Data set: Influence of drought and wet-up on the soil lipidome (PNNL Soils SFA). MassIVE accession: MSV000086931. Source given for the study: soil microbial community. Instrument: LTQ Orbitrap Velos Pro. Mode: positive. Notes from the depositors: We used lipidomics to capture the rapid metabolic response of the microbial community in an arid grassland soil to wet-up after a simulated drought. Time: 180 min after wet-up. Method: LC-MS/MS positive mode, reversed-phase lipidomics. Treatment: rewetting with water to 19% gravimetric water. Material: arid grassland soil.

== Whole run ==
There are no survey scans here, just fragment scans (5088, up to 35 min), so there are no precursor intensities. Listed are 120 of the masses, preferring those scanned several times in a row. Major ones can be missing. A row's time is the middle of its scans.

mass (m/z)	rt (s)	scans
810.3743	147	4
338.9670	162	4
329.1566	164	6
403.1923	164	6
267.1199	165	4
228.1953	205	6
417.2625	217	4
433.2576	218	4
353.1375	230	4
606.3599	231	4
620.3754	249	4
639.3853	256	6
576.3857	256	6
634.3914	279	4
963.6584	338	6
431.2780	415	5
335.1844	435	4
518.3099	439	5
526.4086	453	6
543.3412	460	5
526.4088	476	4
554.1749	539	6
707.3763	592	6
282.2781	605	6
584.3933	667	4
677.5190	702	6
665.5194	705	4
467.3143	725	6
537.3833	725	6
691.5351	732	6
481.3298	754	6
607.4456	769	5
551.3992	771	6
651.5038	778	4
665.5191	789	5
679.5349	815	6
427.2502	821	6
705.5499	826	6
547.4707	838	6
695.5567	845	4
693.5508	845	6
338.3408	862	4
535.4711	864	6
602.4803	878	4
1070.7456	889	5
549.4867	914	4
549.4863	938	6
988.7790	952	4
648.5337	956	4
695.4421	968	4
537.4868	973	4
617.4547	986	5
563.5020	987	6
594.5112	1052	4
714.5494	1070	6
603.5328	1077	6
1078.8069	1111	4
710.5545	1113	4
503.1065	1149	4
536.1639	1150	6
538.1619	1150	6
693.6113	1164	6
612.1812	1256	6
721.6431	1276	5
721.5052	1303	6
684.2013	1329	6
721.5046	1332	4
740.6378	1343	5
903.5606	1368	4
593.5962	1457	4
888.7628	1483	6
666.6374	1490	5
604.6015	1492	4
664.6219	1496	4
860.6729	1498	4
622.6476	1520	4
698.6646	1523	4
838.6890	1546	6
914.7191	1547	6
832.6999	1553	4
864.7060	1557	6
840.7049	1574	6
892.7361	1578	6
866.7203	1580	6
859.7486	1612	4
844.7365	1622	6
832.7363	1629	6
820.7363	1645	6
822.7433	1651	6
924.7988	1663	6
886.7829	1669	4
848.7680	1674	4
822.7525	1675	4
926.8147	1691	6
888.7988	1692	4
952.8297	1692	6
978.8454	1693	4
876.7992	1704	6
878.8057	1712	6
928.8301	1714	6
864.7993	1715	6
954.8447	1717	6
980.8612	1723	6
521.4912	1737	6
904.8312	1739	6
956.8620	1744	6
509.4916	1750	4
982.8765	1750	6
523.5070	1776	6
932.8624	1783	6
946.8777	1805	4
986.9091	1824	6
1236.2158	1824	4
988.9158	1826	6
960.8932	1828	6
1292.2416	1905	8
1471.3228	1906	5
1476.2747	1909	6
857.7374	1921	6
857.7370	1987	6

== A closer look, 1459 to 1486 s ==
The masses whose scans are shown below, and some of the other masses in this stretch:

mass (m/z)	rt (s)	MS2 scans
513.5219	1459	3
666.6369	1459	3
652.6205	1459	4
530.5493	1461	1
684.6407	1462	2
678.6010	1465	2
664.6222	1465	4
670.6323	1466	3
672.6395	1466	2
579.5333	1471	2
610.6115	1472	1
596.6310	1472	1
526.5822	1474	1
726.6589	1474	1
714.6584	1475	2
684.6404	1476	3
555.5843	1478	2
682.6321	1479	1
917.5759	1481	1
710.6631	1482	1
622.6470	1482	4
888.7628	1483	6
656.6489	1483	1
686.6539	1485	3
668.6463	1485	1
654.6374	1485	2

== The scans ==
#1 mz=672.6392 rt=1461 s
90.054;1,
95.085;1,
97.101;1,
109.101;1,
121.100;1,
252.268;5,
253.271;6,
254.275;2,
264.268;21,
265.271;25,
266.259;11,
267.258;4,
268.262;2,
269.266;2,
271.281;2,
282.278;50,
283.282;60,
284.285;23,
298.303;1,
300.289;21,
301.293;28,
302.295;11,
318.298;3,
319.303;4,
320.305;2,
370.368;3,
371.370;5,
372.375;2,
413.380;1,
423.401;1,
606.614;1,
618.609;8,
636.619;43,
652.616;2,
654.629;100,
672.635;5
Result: Losses from the precursor: H2O to 654.629, 2 H2O to 636.619. Ion formula probably C41H84NO5+. What was isolated is the M+2 isotope of that ion.

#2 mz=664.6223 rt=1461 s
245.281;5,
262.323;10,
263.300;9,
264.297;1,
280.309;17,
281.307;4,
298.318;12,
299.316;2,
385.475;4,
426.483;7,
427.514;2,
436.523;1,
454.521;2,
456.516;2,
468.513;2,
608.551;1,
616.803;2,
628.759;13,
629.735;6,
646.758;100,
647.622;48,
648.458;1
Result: Ion formula C42H82NO4+; adduct and structure open. A better scan would help confirm this. Much of the strong signal is not assigned to this ion.

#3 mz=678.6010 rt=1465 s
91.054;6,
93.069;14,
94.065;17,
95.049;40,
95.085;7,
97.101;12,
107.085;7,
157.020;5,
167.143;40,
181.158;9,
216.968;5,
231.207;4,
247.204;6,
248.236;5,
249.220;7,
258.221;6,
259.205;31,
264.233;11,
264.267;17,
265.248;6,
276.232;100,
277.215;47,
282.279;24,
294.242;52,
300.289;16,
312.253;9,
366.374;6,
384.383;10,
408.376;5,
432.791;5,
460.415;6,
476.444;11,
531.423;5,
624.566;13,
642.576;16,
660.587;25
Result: Peaks explained: 294.242 C18H32NO2+, 277.215 C18H29O2+, 276.232 C18H30NO+. Ion C42H80NO5+, likely [M+H]+ of C42H79NO5; structure open.

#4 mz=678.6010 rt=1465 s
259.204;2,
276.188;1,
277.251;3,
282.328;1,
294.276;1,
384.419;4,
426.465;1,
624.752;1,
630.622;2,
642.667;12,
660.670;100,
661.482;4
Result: Ion formula probably C42H80NO5+. A better scan would help confirm this. Much of the strong signal is not assigned to this ion.

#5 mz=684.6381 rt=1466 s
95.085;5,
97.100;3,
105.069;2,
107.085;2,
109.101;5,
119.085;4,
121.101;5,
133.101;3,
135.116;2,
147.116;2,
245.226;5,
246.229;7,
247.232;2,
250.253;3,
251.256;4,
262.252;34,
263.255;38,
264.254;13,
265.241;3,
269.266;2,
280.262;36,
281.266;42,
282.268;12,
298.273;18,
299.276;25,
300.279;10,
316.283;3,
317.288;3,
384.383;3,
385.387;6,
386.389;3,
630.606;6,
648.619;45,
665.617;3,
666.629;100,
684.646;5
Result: Losses from the precursor: H2O to 666.629, 2 H2O to 648.619. Ion formula probably C42H84NO5+. What was isolated is the M+2 isotope of that ion.

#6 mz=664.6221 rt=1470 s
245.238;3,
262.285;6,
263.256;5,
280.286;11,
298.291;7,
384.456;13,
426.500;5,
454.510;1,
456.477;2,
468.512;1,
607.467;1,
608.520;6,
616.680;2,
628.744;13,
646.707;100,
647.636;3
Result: Ion formula C42H82NO4+; adduct and structure open. A better scan would help confirm this. Much of the strong signal is not assigned to this ion.

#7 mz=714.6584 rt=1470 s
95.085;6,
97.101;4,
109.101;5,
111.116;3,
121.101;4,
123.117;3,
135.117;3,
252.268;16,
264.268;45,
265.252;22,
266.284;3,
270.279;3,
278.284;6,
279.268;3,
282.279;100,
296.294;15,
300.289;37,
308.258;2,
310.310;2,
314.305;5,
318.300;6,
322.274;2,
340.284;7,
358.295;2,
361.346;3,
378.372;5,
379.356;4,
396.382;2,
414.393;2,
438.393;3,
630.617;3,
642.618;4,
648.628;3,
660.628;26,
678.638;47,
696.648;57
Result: Losses from the precursor: H2O to 696.648, 2 H2O to 678.638, 3 H2O to 660.628. Fragments: 696.648 C43H86NO5+, 678.638 C43H84NO4+, 282.279 C18H36NO+. A weak lead: Cer 43:0;O5, C43H87NO6, [M+H]+.

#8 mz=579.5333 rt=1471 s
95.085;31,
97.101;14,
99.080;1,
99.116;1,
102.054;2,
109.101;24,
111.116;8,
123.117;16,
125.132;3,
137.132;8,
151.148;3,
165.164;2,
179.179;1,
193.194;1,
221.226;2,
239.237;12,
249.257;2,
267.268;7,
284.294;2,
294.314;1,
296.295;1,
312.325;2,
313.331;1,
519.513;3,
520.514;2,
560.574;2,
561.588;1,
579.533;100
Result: Losses from the precursor: C2H4O2 to 519.513. Peaks explained: 123.117 C9H15+, 109.101 C8H13+, 95.085 C7H11+. Ion formula probably C37H71O4+.

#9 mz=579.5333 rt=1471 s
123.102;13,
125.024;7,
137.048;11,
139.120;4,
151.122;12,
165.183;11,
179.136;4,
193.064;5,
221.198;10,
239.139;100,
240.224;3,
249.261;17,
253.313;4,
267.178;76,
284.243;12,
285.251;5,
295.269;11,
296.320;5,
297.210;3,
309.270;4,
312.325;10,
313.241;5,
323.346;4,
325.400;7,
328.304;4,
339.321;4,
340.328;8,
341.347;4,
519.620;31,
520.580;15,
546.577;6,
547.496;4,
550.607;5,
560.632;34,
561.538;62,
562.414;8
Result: Ion formula C37H71O4+; adduct and structure open. A better scan would help confirm this.

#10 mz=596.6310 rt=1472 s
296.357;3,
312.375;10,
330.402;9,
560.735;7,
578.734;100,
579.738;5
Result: Likely inorganic or metal-containing ion. A better scan would help confirm this.

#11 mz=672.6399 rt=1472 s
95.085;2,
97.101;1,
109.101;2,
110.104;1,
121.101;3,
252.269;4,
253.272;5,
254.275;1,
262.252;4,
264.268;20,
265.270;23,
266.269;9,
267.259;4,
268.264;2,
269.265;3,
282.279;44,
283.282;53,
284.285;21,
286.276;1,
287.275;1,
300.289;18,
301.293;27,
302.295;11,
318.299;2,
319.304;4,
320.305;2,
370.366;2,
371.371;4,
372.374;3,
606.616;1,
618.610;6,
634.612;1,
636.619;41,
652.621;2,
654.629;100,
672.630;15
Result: Losses from the precursor: H2O to 654.629, 2 H2O to 636.619. Ion formula probably C41H84NO5+. What was isolated is the M+2 isotope of that ion.

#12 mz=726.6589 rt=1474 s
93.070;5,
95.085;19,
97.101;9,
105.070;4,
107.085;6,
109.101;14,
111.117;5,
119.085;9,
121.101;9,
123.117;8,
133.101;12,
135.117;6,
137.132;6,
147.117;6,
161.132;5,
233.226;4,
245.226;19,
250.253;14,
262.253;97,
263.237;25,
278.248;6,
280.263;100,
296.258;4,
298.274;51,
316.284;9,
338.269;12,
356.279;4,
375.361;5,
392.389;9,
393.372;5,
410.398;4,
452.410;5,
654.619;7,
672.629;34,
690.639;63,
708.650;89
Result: Losses from the precursor: H2O to 708.650, 2 H2O to 690.639, 3 H2O to 672.629. Assigned ions: 708.650 C44H86NO5+, 280.263 C18H34NO+, 262.253 C18H32N+. A weak lead: Cer 44:1;O5, C44H87NO6, [M+H]+.

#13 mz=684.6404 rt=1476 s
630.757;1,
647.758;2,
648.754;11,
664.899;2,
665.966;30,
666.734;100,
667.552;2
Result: Likely inorganic or metal-containing ion.

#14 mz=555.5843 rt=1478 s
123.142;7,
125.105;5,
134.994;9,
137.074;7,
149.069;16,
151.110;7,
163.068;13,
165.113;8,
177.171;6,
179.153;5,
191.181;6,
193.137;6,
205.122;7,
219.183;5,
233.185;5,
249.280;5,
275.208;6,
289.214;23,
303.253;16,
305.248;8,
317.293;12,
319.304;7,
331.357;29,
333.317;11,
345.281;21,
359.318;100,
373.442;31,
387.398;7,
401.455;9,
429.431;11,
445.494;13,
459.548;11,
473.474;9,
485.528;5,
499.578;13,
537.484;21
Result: Ion formula C40H75+; adduct and structure open. A better scan would help confirm this. Much of the strong signal is not assigned to this ion.

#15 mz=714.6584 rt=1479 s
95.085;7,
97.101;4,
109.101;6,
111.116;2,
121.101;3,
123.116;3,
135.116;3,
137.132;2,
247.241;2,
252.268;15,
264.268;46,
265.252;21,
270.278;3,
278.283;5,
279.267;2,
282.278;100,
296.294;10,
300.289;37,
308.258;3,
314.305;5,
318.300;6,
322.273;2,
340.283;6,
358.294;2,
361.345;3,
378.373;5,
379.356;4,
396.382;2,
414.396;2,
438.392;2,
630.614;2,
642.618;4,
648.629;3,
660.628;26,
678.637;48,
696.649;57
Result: Losses from the precursor: H2O to 696.649, 2 H2O to 678.637, 3 H2O to 660.628. Peaks explained: 696.649 C43H86NO5+, 678.637 C43H84NO4+, 660.628 C43H82NO3+, 300.289 C18H38NO2+, 282.278 C18H36NO+, 264.268 C18H34N+. A weak lead: Cer 43:0;O5, C43H87NO6, [M+H]+.

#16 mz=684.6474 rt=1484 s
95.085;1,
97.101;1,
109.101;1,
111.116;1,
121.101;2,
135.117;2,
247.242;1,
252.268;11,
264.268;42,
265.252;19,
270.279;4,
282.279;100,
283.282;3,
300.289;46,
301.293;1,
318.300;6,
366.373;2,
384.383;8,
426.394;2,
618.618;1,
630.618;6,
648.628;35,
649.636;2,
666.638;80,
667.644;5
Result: Losses from the precursor: H2O to 666.638, 2 H2O to 648.628. Assigned ions: 666.638 C42H84NO4+, 282.279 C18H36NO+. A weak lead: Cer 42:0;O4, C42H85NO5, [M+H]+.

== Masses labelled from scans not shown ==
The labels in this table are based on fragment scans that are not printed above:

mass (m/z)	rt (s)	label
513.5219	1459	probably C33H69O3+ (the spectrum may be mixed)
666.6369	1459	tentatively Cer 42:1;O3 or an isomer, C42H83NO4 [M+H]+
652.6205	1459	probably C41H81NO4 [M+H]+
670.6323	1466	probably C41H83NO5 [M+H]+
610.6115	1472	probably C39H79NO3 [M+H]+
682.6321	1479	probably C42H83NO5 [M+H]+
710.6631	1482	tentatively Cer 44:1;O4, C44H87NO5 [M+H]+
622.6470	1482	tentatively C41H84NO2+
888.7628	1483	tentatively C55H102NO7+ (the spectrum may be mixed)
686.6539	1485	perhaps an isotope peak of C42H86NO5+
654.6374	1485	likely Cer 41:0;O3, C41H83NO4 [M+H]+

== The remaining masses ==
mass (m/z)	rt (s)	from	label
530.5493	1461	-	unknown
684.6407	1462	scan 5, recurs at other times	perhaps an isotope peak of C42H84NO5+ (perhaps background, or a peak's tail)
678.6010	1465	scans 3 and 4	probably C42H79NO5 [M+H]+
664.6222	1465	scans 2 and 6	probably C42H82NO4+ (the spectrum may be mixed)
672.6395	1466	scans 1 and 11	perhaps an isotope peak of C41H84NO5+
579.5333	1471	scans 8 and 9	tentatively C37H71O4+
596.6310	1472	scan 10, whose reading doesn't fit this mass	unknown
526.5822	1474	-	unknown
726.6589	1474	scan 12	tentatively Cer 44:1;O5, C44H87NO6 [M+H]+
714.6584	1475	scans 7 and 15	tentatively Cer 43:0;O5, C43H87NO6 [M+H]+
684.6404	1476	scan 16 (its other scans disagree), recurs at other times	tentatively Cer 42:0;O4, C42H85NO5 [M+H]+ (perhaps background, or a peak's tail)
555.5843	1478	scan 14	probably C40H75+ (the spectrum may be mixed)
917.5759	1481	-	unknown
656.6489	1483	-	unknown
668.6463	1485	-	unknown